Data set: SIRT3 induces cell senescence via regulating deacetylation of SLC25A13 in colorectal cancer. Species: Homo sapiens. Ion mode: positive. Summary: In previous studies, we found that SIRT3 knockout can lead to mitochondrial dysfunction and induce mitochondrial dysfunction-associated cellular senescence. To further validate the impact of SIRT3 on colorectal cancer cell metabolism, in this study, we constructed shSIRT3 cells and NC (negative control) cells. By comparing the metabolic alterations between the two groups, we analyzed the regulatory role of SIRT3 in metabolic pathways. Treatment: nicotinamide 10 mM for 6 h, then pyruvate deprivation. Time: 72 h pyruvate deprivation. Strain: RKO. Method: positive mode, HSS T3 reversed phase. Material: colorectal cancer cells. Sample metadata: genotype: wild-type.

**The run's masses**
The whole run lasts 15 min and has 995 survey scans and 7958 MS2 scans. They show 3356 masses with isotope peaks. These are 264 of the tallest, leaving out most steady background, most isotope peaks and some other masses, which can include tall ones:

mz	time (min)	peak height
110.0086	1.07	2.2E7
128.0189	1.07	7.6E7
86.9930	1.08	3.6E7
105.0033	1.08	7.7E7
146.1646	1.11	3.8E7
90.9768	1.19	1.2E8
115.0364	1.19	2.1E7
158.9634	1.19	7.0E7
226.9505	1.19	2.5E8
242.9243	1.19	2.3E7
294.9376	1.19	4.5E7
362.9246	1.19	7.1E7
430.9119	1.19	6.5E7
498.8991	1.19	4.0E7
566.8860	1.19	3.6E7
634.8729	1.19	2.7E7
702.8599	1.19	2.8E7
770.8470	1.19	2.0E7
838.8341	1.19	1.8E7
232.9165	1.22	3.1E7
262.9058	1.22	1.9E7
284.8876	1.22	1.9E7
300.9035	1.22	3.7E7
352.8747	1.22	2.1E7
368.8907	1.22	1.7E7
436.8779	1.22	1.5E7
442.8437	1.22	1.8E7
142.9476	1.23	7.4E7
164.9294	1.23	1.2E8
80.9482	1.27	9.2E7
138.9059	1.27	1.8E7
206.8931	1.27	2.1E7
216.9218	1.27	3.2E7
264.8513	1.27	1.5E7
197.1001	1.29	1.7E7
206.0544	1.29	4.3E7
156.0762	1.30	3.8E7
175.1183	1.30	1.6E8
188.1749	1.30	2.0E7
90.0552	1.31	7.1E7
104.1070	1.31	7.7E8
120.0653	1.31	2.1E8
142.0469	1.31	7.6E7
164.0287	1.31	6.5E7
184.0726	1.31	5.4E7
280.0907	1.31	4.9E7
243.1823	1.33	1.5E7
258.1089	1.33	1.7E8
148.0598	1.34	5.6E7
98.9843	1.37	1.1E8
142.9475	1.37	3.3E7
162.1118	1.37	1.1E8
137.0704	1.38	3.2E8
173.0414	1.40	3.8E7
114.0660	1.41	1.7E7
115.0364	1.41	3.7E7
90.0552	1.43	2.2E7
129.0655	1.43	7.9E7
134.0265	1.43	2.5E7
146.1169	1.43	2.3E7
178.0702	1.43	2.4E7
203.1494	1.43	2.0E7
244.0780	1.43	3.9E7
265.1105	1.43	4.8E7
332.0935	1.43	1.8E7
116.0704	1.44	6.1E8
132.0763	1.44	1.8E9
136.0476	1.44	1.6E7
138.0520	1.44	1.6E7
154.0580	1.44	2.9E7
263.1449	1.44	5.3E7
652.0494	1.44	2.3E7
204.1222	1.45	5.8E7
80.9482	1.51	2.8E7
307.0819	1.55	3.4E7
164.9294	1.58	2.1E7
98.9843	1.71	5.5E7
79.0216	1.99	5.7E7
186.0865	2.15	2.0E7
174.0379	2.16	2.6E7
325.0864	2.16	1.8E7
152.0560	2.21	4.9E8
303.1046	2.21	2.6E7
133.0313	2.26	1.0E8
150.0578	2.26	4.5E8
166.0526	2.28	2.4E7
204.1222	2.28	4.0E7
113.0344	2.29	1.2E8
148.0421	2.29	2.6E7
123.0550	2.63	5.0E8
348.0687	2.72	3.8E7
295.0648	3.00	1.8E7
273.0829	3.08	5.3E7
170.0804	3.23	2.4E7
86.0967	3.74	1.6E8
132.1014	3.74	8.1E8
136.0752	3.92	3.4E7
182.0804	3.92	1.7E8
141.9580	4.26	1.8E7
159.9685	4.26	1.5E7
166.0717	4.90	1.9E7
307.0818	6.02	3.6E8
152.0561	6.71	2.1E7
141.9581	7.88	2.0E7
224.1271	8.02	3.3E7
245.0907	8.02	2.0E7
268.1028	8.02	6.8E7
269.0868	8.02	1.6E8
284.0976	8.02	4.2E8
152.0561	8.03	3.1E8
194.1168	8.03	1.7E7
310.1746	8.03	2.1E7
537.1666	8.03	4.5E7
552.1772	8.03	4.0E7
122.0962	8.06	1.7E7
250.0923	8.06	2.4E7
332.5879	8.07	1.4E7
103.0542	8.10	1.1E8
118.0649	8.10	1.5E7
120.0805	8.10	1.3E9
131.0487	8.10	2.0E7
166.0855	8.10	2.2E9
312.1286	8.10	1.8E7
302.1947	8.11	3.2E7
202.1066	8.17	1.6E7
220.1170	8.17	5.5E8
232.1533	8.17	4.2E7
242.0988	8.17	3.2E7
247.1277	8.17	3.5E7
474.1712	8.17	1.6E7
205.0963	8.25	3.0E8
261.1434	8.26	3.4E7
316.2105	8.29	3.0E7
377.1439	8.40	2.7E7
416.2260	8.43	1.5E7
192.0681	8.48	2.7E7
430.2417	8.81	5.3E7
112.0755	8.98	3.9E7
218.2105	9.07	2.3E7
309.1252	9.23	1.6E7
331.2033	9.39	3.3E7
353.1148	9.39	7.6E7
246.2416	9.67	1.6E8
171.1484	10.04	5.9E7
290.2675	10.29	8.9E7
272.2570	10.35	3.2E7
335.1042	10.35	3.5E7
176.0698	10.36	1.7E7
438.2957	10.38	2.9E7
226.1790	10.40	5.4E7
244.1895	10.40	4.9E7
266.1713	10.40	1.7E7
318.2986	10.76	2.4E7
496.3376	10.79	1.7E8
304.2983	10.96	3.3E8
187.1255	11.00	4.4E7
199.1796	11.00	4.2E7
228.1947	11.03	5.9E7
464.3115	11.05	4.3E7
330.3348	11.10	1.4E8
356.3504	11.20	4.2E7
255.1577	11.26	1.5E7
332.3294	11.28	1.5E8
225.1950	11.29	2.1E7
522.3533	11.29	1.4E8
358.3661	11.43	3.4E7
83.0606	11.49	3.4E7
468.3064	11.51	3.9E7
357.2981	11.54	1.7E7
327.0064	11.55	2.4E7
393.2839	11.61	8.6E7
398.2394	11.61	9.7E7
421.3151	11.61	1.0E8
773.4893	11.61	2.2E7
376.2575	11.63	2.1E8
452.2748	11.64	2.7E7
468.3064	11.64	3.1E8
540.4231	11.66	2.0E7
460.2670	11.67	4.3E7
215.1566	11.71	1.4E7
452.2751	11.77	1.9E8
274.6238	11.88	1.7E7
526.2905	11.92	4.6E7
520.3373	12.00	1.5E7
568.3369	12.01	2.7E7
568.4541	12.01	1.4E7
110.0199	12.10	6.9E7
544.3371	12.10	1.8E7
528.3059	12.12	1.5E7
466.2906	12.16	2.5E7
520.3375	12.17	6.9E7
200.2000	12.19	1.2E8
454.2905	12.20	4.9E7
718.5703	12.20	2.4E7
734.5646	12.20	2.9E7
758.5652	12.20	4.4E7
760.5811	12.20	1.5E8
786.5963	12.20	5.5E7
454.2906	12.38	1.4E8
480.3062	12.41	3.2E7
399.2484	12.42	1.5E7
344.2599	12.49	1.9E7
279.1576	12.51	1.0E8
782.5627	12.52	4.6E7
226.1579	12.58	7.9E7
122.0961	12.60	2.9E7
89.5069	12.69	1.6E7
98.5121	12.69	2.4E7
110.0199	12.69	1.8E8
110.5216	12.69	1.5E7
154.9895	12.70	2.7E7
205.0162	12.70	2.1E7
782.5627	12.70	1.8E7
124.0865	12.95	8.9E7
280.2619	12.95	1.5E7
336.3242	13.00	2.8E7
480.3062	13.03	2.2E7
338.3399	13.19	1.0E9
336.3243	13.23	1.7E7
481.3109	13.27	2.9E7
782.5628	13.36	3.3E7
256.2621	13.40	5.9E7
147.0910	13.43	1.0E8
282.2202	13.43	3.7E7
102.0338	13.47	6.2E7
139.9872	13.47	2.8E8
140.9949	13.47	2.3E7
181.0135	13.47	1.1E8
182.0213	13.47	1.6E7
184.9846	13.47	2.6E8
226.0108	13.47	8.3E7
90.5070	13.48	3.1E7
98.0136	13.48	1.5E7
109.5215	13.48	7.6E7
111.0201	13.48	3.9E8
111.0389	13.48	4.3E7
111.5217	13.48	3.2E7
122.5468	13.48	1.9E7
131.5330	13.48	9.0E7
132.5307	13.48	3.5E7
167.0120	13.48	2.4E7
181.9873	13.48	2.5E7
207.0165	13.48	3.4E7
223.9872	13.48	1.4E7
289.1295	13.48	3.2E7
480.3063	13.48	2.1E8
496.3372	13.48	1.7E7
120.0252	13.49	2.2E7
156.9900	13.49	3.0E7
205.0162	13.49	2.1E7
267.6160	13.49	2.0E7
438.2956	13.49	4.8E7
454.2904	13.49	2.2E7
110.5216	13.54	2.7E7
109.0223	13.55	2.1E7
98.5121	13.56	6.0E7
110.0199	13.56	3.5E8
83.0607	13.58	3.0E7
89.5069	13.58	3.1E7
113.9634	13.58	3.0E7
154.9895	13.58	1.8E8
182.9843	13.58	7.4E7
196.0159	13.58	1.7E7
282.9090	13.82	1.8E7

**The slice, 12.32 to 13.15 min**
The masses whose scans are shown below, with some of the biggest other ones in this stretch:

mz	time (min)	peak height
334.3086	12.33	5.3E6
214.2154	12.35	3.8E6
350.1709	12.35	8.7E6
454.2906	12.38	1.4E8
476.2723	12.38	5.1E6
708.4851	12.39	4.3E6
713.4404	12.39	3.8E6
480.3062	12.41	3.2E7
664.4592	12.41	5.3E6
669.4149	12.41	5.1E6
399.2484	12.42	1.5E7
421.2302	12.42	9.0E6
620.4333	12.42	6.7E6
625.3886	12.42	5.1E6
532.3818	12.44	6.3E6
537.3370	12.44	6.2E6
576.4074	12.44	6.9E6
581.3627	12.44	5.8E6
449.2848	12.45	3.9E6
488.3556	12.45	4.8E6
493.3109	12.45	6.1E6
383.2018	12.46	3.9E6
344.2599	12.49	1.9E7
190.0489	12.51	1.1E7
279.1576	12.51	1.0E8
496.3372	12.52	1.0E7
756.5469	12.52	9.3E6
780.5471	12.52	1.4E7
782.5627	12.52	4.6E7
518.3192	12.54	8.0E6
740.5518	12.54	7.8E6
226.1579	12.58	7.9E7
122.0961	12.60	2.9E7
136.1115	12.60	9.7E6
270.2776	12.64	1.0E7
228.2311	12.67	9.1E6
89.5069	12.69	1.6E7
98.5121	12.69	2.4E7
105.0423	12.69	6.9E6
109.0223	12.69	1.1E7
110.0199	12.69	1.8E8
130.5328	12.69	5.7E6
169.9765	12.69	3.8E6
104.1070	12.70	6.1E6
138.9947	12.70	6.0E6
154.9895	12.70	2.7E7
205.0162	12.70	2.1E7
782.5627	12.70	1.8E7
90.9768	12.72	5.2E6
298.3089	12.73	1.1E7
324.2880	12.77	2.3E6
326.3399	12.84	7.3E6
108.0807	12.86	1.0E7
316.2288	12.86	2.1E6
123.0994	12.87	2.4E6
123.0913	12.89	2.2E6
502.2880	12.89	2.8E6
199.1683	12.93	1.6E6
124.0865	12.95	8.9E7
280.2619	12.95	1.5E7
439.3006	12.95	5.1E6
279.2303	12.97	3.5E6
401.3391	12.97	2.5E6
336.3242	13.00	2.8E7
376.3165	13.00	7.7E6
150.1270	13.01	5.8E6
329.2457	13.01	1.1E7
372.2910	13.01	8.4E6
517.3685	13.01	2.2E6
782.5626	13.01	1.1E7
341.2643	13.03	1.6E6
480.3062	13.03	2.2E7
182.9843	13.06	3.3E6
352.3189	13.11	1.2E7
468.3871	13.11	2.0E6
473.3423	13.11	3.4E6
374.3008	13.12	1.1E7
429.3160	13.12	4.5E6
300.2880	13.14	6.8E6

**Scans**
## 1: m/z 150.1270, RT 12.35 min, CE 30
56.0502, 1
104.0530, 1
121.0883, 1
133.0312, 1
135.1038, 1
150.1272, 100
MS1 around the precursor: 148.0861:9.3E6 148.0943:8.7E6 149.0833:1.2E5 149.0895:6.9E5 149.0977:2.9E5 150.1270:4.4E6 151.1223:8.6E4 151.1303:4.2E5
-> Ion formula C10H16N+; adduct and structure open. Confidence 0.99.
Peak formulas, by exact mass: 150.1272: precursor | 135.1038: C9H13N+• | 121.0883: C8H11N+• | 56.0502: C3H6N+ loss of C7H10

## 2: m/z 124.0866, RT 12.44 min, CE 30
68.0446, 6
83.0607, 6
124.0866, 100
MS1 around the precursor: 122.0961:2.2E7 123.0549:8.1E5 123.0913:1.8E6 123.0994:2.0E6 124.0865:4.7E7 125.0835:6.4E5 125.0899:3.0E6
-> Ion formula C6H10N3+; adduct and structure open. A better scan would help confirm this.

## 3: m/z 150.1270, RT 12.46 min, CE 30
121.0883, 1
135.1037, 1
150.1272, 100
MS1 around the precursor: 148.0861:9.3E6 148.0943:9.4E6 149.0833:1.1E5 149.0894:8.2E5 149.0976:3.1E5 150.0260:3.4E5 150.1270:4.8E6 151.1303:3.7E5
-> Ion formula C10H16N+; adduct and structure open. Confidence 1.00.
Peak formulas, by exact mass: 150.1272: precursor | 135.1037: C9H13N+• | 121.0883: C8H11N+•

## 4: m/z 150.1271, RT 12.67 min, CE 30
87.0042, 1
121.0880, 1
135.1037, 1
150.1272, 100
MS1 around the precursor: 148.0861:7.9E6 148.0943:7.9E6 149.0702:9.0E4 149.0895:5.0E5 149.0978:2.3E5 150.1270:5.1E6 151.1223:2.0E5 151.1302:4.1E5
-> Ion formula C10H16N+; adduct and structure open. Confidence 0.99.
Peak formulas, by exact mass: 150.1272: precursor | 135.1037: C9H13N+• | 121.0880: C8H11N+•

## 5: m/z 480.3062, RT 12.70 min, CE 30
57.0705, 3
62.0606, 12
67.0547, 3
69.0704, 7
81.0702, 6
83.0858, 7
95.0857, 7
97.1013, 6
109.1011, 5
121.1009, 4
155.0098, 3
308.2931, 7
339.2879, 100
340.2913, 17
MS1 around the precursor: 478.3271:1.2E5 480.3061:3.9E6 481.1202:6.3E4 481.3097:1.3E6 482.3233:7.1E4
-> Level 3: LPE 18:1 | C23H46NO7P | [M+H]+.
Peak formulas, by exact mass: 339.2879: C21H39O3+ loss of C2H8NO4P | 109.1011: C8H13+ | 97.1013: C7H13+ | 95.0857: C7H11+ | 83.0858: C6H11+ | 81.0702: C6H9+ | 69.0704: C5H9+ | 62.0606: C2H8NO+

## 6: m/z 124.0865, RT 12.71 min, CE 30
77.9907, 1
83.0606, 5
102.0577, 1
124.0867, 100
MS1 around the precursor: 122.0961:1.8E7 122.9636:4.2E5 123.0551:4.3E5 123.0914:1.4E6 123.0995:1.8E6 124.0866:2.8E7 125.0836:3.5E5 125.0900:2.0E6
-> Ion formula C6H10N3+; adduct and structure open. Confidence 0.98.
Peak formulas, by exact mass: 124.0867: precursor | 83.0606: C4H7N2+ loss of C2H3N

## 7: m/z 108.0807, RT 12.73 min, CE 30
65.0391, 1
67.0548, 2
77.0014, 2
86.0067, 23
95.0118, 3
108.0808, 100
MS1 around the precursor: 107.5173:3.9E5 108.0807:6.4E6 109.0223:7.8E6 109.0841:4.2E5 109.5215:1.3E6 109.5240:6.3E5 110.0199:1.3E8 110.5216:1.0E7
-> Ion formula C7H10N+; adduct and structure open.

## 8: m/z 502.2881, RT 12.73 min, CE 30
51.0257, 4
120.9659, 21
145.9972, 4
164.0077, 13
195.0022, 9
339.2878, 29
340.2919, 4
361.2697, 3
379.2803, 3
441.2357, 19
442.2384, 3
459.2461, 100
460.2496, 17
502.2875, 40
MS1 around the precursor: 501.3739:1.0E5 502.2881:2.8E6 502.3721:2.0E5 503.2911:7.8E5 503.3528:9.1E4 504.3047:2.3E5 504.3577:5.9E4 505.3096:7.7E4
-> Ion formula C23H46NNaO7P+; adduct and structure open.

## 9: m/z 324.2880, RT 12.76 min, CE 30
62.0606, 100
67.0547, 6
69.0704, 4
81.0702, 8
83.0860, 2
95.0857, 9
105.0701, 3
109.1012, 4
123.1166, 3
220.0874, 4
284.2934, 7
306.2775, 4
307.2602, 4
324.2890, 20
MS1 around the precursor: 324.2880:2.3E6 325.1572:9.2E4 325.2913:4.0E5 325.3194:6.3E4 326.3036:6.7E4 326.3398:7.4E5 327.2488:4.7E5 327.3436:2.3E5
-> Lipid NAE 18:2 (C20H37NO2, [M+H]+); chains and positions are not fixed. Confidence 0.98.
Peak formulas, by exact mass: 324.2890: precursor | 109.1012: C8H13+ | 95.0857: C7H11+ | 81.0702: C6H9+ | 67.0547: C5H7+ | 62.0606: C2H8NO+

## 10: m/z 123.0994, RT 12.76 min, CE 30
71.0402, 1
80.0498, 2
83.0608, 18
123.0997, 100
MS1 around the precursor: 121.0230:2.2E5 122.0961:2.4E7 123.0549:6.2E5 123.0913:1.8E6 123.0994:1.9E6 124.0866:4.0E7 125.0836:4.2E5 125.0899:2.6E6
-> Best ion formula, uncertain: C8H12N+. What was isolated is the M+1 isotope of that ion. The spectrum may be mixed.

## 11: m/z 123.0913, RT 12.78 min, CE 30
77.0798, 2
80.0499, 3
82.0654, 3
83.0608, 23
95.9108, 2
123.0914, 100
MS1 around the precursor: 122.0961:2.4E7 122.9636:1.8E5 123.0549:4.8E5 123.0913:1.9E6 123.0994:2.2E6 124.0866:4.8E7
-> Tentative formulas, best first: C7H11N2+, score 0.81. Top candidate: [M+H]+ of C7H10N2. Assuming C7H11N2+: peaks explained: 83.0608 C4H7N2+, 82.0654 C5H8N+, 80.0499 C5H6N+. The spectrum may be mixed.

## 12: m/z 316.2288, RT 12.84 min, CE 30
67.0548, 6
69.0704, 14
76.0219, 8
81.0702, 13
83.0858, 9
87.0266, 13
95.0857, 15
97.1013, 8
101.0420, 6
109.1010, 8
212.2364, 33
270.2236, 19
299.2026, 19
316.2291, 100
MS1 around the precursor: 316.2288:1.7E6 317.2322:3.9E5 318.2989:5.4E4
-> Ion C17H34NO2S+, likely [M+H]+ of C17H33NO2S; structure open. Confidence 0.97. Likely class: Carboxylic acids and derivatives.
Peak formulas, by exact mass: 316.2291: precursor | 299.2026: C17H31O2S+ loss of NH3 | 212.2364: C14H30N+ loss of C3H4O2S | 109.1010: C8H13+ | 101.0420: C5H9S+ | 97.1013: C7H13+ | 95.0857: C7H11+ | 87.0266: C4H7S+ | 83.0858: C6H11+ | 81.0702: C6H9+ | 76.0219: C2H6NS+ | 69.0704: C5H9+ | 67.0548: C5H7+
Possible structures for C17H33NO2S [M+H]+ (probability): 2-tridecyl-1,3-thiazolidine-4-carboxylic acid, CCCCCCCCCCCCCC1NC(C(=O)O)CS1, p=0.42 | something else, p=0.58

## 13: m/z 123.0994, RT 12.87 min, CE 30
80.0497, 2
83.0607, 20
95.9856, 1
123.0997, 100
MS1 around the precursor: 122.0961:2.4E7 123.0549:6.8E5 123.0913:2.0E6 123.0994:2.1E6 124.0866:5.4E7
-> Best ion formula, uncertain: C8H12N+. What was isolated is the M+1 isotope of that ion. The spectrum may be mixed.

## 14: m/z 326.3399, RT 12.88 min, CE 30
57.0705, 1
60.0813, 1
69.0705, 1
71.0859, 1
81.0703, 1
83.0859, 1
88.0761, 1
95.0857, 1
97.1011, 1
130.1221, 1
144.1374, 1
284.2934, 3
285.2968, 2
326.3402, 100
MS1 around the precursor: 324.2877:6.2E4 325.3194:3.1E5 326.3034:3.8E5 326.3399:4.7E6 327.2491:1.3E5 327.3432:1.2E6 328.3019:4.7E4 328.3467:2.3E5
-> Ion C21H44NO+, likely [M+H]+ of C21H43NO; structure open. Confidence 0.96. Likely class: Fatty Acyls.
Peak formulas, by exact mass: 326.3402: precursor | 144.1374: C8H18NO+ loss of C13H26 | 130.1221: C7H16NO+ loss of C14H28 | 97.1011: C7H13+ | 95.0857: C7H11+ | 88.0761: C4H10NO+ | 83.0859: C6H11+ | 81.0703: C6H9+ | 71.0859: C5H11+ | 69.0705: C5H9+ | 60.0813: C3H10N+ | 57.0705: C4H9+
Possible structures for C21H43NO [M+H]+ (probability): N-propyloctadecanamide, CCCCCCCCCCCCCCCCCC(=O)NCCC, p=0.11 | 16-methyl-N-propylheptadecanamide, CCCNC(=O)CCCCCCCCCCCCCCC(C)C, p=0.10 | N-ethyl-N-methyloctadecanamide, CCCCCCCCCCCCCCCCCC(=O)N(C)CC, p=0.04 | something else, p=0.75

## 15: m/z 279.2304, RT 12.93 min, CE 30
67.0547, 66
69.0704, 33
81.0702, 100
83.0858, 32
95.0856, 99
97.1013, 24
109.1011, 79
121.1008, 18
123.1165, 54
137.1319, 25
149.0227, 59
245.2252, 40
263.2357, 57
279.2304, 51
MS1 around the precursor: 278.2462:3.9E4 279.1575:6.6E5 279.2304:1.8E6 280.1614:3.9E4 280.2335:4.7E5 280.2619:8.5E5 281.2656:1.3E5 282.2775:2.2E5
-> Ion formula C18H31O2+; adduct and structure open. Confidence 1.00. Likely class: Fatty Acyls.
Peak formulas, by exact mass: 279.2304: precursor | 137.1319: C10H17+ loss of C8H14O2 | 123.1165: C9H15+ loss of C9H16O2 | 121.1008: C9H13+ loss of C9H18O2 | 109.1011: C8H13+ loss of C10H18O2 | 97.1013: C7H13+ loss of C11H18O2 | 95.0856: C7H11+ loss of C11H20O2 | 83.0858: C6H11+ loss of C12H20O2 | 81.0702: C6H9+ loss of C12H22O2 | 69.0704: C5H9+ | 67.0547: C5H7+

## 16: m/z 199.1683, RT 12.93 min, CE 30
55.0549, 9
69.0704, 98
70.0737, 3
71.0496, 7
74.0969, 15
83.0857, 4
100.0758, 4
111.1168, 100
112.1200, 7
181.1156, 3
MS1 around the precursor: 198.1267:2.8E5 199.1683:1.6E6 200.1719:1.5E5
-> Ion formula C12H23O2+; adduct and structure open. Confidence 1.00.
Peak formulas, by exact mass: 111.1168: C8H15+ loss of C4H8O2 | 71.0496: C4H7O+ loss of C8H16O | 69.0704: C5H9+ loss of C7H14O2 | 55.0549: C4H7+ loss of C8H16O2
Possible structures for C12H24O3 [M+H-H2O]+ (probability): CC(C)C(=O)OCC(C)(C)C(O)C(C)C, p=0.16 | something else, p=0.84

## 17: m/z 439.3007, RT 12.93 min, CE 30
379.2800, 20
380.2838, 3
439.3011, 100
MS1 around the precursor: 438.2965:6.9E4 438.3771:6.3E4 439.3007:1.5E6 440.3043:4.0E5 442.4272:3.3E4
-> Best ion formula, uncertain: C23H44NaO6+. A better scan would help confirm this.

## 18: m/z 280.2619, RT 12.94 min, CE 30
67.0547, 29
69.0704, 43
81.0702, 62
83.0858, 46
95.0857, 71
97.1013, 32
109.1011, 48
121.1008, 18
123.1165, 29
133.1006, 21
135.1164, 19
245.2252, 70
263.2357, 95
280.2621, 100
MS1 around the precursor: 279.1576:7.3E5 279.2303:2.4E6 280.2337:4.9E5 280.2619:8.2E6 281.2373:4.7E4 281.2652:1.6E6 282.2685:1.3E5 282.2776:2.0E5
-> Ion formula C18H34NO+; adduct and structure open. Confidence 1.00. Likely class: Fatty Acyls.
Peak formulas, by exact mass: 280.2621: precursor | 135.1164: C10H15+ loss of C8H19NO | 133.1006: C10H13+ | 123.1165: C9H15+ loss of C9H19NO | 121.1008: C9H13+ loss of C9H21NO | 109.1011: C8H13+ loss of C10H21NO | 97.1013: C7H13+ loss of C11H21NO | 95.0857: C7H11+ loss of C11H23NO | 83.0858: C6H11+ loss of C12H23NO | 81.0702: C6H9+ loss of C12H25NO | 69.0704: C5H9+ | 67.0547: C5H7+

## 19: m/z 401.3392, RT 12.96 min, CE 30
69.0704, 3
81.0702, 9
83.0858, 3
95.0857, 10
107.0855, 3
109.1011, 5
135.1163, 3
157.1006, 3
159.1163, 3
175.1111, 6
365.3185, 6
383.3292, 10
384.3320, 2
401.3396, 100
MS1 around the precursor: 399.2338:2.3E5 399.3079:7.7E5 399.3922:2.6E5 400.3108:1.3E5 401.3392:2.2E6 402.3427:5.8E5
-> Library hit: 7-Oxocholesterol; C27H44O2; [M+H]+; CC(C)CCCC(C)C1CCC2C3C(=O)C=C4CC(O)CCC4(C)C3CCC12C. Belongs to Lipids and lipid-like molecules / Steroids and steroid derivatives.
Peak formulas, by exact mass: 401.3396: precursor | 383.3292: C27H43O+ loss of H2O | 175.1111: C12H15O+ | 159.1163: C12H15+ | 157.1006: C12H13+ | 135.1163: C10H15+ | 109.1011: C8H13+ | 107.0855: C8H11+ | 95.0857: C7H11+ | 83.0858: C6H11+ | 81.0702: C6H9+ | 69.0704: C5H9+

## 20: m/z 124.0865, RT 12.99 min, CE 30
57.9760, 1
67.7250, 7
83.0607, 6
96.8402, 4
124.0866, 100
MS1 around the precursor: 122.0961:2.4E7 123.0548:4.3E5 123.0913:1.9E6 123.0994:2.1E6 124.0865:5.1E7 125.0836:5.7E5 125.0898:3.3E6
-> Ion formula C6H10N3+; adduct and structure open. A better scan would help confirm this.

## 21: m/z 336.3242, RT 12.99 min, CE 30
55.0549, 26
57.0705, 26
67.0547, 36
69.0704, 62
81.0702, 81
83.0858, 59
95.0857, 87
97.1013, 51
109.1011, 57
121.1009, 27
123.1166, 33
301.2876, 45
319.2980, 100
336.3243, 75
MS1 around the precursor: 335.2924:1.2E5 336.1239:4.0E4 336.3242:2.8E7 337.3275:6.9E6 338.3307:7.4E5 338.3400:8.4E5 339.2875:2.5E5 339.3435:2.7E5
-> Ion formula C22H42NO+; adduct and structure open. Confidence 0.99.
Peak formulas, by exact mass: 336.3243: precursor | 301.2876: C22H37+ loss of H2O + NH3 | 123.1166: C9H15+ | 121.1009: C9H13+ | 109.1011: C8H13+ | 97.1013: C7H13+ | 95.0857: C7H11+ | 83.0858: C6H11+ | 81.0702: C6H9+ | 69.0704: C5H9+ | 67.0547: C5H7+ | 57.0705: C4H9+ | 55.0549: C4H7+

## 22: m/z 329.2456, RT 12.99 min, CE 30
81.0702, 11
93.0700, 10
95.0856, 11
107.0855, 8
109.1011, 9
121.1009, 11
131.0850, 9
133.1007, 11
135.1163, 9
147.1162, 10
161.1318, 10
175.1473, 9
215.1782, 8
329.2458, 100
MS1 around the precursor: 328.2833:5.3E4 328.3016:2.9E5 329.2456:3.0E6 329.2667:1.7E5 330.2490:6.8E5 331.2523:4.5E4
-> Ion formula C22H33O2+; adduct and structure open. Confidence 1.00. Likely class: Fatty Acyls.
Peak formulas, by exact mass: 329.2458: precursor | 175.1473: C13H19+ loss of C9H14O2 | 161.1318: C12H17+ loss of C10H16O2 | 147.1162: C11H15+ loss of C11H18O2 | 135.1163: C10H15+ loss of C12H18O2 | 133.1007: C10H13+ loss of C12H20O2 | 131.0850: C10H11+ loss of C12H22O2 | 121.1009: C9H13+ | 109.1011: C8H13+ | 107.0855: C8H11+ | 95.0856: C7H11+ | 93.0700: C7H9+ | 81.0702: C6H9+

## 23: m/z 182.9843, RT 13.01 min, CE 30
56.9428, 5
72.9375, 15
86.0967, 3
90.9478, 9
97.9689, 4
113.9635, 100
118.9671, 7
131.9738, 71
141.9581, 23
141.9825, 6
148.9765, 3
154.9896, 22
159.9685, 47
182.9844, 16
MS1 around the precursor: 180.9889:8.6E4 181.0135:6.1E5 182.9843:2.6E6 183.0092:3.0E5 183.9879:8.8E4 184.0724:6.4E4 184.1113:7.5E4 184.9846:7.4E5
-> Likely inorganic or metal-containing ion. Confidence 0.80.

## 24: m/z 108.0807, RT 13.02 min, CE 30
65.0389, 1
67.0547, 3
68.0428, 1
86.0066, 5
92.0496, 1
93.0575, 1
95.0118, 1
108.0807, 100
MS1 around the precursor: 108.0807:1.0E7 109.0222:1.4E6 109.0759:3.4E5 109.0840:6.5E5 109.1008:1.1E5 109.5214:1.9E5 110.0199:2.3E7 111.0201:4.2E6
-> Ion formula C7H10N+; adduct and structure open.

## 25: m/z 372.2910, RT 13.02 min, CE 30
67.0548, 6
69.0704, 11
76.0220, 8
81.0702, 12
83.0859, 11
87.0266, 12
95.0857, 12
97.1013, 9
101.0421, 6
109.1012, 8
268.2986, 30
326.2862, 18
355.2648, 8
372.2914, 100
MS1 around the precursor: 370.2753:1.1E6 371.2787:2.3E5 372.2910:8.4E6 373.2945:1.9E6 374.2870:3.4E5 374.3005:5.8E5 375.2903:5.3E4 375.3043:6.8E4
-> Ion C21H42NO2S+, likely [M+H]+ of C21H41NO2S; structure open. Confidence 0.92. Likely class: Carboxylic acids and derivatives.
Peak formulas, by exact mass: 372.2914: precursor | 326.2862: C20H40NS+ loss of CH2O2 | 109.1012: C8H13+ | 101.0421: C5H9S+ | 97.1013: C7H13+ | 95.0857: C7H11+ | 87.0266: C4H7S+ | 83.0859: C6H11+ | 81.0702: C6H9+ | 76.0220: C2H6NS+ | 69.0704: C5H9+ | 67.0548: C5H7+
Possible structures for C21H41NO2S [M+H]+ (probability): CCCCCCCCCCCCCCCCCC1NC(C(=O)O)CS1 (in silico), p=0.20 | something else, p=0.80

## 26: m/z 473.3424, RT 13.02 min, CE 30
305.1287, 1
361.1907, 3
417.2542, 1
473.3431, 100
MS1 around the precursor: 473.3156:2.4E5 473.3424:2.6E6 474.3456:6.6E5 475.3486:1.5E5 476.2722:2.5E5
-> Best ion formula, uncertain: C24H50NaO7+. Another ion of the same compound would help confirm this.

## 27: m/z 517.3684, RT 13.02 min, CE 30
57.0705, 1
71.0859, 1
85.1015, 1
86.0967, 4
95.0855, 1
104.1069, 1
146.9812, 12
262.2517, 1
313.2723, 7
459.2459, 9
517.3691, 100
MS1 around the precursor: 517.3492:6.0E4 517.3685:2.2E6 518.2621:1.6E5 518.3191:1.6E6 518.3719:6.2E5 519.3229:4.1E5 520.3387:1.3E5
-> Fragments with one fitting formula: 104.1069 C5H14NO+, 95.0855 C7H11+, 86.0967 C5H12N+, 85.1015 C6H13+, 71.0859 C5H11+. Often a marker: 86.0967 (leucine or isoleucine immonium); isomers are possible.

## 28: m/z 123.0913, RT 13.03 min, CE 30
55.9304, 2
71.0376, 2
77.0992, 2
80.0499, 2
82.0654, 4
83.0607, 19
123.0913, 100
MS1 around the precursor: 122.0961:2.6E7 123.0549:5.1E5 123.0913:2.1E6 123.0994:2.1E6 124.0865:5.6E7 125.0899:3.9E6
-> Tentative formulas, best first: C7H11N2+, score 0.68. Top candidate: [M+H]+ of C7H10N2. Assuming C7H11N2+: fragment formulas: 83.0607 C4H7N2+, 82.0654 C5H8N+, 80.0499 C5H6N+. The spectrum may be mixed.

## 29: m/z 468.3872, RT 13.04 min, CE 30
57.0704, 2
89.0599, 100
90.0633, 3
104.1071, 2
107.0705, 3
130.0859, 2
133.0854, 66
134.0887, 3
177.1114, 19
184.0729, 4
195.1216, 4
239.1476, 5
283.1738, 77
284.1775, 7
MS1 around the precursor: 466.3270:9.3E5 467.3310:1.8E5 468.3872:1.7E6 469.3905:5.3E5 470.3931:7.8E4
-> Ion C24H54NO7+, likely [M+NH4]+ of C24H50O7; structure open. Confidence 0.84. Likely class: Organooxygen compounds.
Possible structures for C24H50O7 [M+NH4]+ (probability): Hexaethylene glycol monododecyl ether, CCCCCCCCCCCCOCCOCCOCCOCCOCCOCCO, p=0.38 | CCCCCCCCCCC(C)OCCOCCOCCOCCOCCOCCO (in silico), p=0.05 | something else, p=0.57

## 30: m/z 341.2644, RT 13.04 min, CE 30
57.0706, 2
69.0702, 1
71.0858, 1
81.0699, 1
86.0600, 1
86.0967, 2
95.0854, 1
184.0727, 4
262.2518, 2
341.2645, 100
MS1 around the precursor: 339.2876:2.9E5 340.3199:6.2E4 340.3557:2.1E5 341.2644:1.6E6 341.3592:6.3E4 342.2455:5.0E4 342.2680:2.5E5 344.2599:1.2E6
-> Fragments with one fitting formula: 95.0854 C7H11+, 86.0967 C5H12N+, 86.0600 C4H8NO+, 81.0699 C6H9+, 71.0858 C5H11+, 69.0702 C5H9+.

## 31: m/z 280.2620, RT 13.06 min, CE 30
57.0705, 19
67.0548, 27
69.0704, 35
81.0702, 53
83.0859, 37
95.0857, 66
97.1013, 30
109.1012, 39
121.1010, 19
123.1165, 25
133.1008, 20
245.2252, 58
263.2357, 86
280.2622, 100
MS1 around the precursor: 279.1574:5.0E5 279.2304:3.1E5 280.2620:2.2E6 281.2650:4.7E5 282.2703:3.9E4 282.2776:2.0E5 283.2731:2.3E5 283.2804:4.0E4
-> Ion formula C18H34NO+; adduct and structure open. Confidence 1.00. Likely class: Fatty Acyls.
Peak formulas, by exact mass: 280.2622: precursor | 133.1008: C10H13+ | 123.1165: C9H15+ loss of C9H19NO | 121.1010: C9H13+ loss of C9H21NO | 109.1012: C8H13+ loss of C10H21NO | 97.1013: C7H13+ loss of C11H21NO | 95.0857: C7H11+ loss of C11H23NO | 83.0859: C6H11+ loss of C12H23NO | 81.0702: C6H9+ loss of C12H25NO | 69.0704: C5H9+ | 67.0548: C5H7+ | 57.0705: C4H9+

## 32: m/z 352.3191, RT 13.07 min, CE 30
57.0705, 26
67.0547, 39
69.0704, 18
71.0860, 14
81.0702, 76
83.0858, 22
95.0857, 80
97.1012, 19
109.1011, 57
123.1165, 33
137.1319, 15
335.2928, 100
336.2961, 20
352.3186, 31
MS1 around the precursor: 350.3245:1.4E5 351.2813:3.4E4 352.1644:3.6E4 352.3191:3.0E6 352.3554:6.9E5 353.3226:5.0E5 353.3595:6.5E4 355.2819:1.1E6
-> Ion formula C22H42NO2+; adduct and structure open. Confidence 1.00. Likely class: Fatty Acyls.
Peak formulas, by exact mass: 352.3186: precursor | 137.1319: C10H17+ | 123.1165: C9H15+ | 109.1011: C8H13+ | 97.1012: C7H13+ | 95.0857: C7H11+ | 83.0858: C6H11+ | 81.0702: C6H9+ | 71.0860: C5H11+ | 69.0704: C5H9+ | 67.0547: C5H7+ | 57.0705: C4H9+

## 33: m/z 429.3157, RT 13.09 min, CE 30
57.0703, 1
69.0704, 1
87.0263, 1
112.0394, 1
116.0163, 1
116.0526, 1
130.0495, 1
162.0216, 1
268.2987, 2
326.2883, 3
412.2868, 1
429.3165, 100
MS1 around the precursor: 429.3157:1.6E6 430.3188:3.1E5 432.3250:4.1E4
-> Best ion formula, uncertain: C22H46NaO6+. Another ion of the same compound would help confirm this.

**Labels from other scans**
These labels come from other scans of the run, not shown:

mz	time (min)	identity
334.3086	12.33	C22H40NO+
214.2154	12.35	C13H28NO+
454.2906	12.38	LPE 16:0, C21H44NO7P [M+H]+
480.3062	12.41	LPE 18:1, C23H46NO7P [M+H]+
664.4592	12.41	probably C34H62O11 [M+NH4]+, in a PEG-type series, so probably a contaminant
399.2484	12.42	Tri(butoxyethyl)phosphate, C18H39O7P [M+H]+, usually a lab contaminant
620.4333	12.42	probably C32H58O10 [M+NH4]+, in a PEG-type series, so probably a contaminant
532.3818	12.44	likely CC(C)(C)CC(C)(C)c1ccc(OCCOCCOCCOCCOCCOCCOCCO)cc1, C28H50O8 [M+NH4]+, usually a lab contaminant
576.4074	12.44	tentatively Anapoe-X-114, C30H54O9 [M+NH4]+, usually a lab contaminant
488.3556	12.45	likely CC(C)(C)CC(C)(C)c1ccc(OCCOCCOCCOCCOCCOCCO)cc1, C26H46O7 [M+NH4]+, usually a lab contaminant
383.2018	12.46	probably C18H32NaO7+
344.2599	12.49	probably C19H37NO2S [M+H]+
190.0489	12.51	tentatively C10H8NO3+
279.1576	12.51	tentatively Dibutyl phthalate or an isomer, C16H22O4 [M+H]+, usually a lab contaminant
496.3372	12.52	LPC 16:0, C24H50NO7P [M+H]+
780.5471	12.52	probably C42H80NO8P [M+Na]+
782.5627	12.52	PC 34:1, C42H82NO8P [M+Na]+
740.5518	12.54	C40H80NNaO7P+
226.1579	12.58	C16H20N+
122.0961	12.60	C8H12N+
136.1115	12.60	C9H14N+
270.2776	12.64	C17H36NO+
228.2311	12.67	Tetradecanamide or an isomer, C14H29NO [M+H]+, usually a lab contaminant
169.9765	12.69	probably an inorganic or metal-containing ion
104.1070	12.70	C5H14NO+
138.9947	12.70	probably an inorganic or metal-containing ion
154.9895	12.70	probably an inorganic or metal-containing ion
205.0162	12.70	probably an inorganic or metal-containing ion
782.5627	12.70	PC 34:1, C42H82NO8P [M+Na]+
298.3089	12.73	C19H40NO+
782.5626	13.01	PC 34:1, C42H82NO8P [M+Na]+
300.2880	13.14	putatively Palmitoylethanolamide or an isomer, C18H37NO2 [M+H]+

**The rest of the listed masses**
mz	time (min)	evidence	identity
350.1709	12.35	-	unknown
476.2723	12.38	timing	probably [M+Na]+ of the molecule that gives 454.2906 (LPE 16:0)
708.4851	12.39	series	probably an ethoxylated polymer, in a series with steps of C2H4O
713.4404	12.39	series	probably an ethoxylated polymer, in a series with steps of C2H4O
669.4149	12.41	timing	probably [M+Na]+ of the molecule that gives 664.4592 (C34H62O11), in a PEG-type series, so probably a contaminant
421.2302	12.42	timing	probably [M+Na]+ of the molecule that gives 399.2484 (Tri(butoxyethyl)phosphate), usually a lab contaminant
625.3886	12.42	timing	probably [M+Na]+ of the molecule that gives 620.4333 (C32H58O10), in a PEG-type series, so probably a contaminant
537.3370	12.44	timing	probably [M+Na]+ of the molecule that gives 532.3818 (C28H50O8), usually a lab contaminant
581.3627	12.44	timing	probably [M+Na]+ of the molecule that gives 576.4074 (tentatively Anapoe-X-114), usually a lab contaminant
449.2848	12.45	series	probably an ethoxylated polymer, in a series with steps of C2H4O
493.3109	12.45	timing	probably [M+Na]+ of the molecule that gives 488.3556 (C26H46O7), usually a lab contaminant
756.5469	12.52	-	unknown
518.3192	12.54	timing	probably [M+Na]+ of the molecule that gives 496.3372 (LPC 16:0)
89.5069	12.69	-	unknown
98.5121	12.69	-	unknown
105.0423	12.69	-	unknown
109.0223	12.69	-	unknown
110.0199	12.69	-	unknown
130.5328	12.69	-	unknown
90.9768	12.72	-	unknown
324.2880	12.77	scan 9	NAE 18:2, C20H37NO2 [M+H]+
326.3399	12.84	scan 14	probably C21H43NO [M+H]+
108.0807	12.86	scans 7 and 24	probably C7H10N+
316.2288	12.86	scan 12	probably C17H33NO2S [M+H]+
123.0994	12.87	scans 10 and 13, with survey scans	probably an isotope peak of 122.0961
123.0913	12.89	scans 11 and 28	unknown
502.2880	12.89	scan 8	probably C23H46NNaO7P+
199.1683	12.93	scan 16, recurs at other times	C12H23O2+ (perhaps background, or a peak's tail)
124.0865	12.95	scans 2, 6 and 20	probably C6H10N3+
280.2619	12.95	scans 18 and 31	C18H34NO+
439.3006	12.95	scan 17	tentatively C23H44NaO6+
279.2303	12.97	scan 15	C18H31O2+
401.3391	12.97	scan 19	putatively 7-Oxocholesterol, C27H44O2 [M+H]+
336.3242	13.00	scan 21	C22H42NO+
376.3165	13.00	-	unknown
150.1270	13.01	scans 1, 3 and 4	C10H16N+
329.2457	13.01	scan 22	C22H33O2+
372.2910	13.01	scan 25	probably C21H41NO2S [M+H]+
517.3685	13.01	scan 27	unknown
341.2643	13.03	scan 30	unknown
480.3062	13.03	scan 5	LPE 18:1, C23H46NO7P [M+H]+
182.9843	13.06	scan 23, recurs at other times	probably an inorganic or metal-containing ion (perhaps background, or a peak's tail)
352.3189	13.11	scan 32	C22H42NO2+
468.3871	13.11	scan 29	probably C24H50O7 [M+NH4]+
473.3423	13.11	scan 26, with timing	probably [M+Na]+ of the molecule that gives 468.3871 (C24H50O7)
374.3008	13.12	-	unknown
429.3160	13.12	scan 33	tentatively C22H46NaO6+

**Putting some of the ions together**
- At 12.38 min, 2 masses probably come from one molecule, LPE 16:0 (C21H44NO7P): 454.2906 [M+H]+ and 476.2723 [M+Na]+.
- At 12.41 min, 2 masses probably come from one molecule, C34H62O11, in a PEG-type series, so probably a contaminant: 664.4592 [M+NH4]+ and 669.4149 [M+Na]+.
- At 12.42 min, 2 masses probably come from one molecule, Tri(butoxyethyl)phosphate (C18H39O7P), usually a lab contaminant: 399.2484 [M+H]+ and 421.2302 [M+Na]+.
- At 12.42 min, 2 masses probably come from one molecule, C32H58O10, in a PEG-type series, so probably a contaminant: 620.4333 [M+NH4]+ and 625.3886 [M+Na]+.
- At 12.44 min, 2 masses probably come from one molecule, likely CC(C)(C)CC(C)(C)c1ccc(OCCOCCOCCOCCOCCOCCOCCO)cc1 (C28H50O8), usually a lab contaminant: 532.3818 [M+NH4]+ and 537.3370 [M+Na]+.
- At 12.44 min, 2 masses probably come from one molecule, tentatively Anapoe-X-114 (C30H54O9), usually a lab contaminant: 576.4074 [M+NH4]+ and 581.3627 [M+Na]+.
- At 12.45 min, 2 masses probably come from one molecule, likely CC(C)(C)CC(C)(C)c1ccc(OCCOCCOCCOCCOCCOCCO)cc1 (C26H46O7), usually a lab contaminant: 488.3556 [M+NH4]+ and 493.3109 [M+Na]+.
- At 12.52 min, 2 masses probably come from one molecule, LPC 16:0 (C24H50NO7P): 496.3372 [M+H]+ and 518.3192 [M+Na]+.
- At 13.11 min, 2 masses probably come from one molecule, C24H50O7: 468.3871 [M+NH4]+ and 473.3423 [M+Na]+.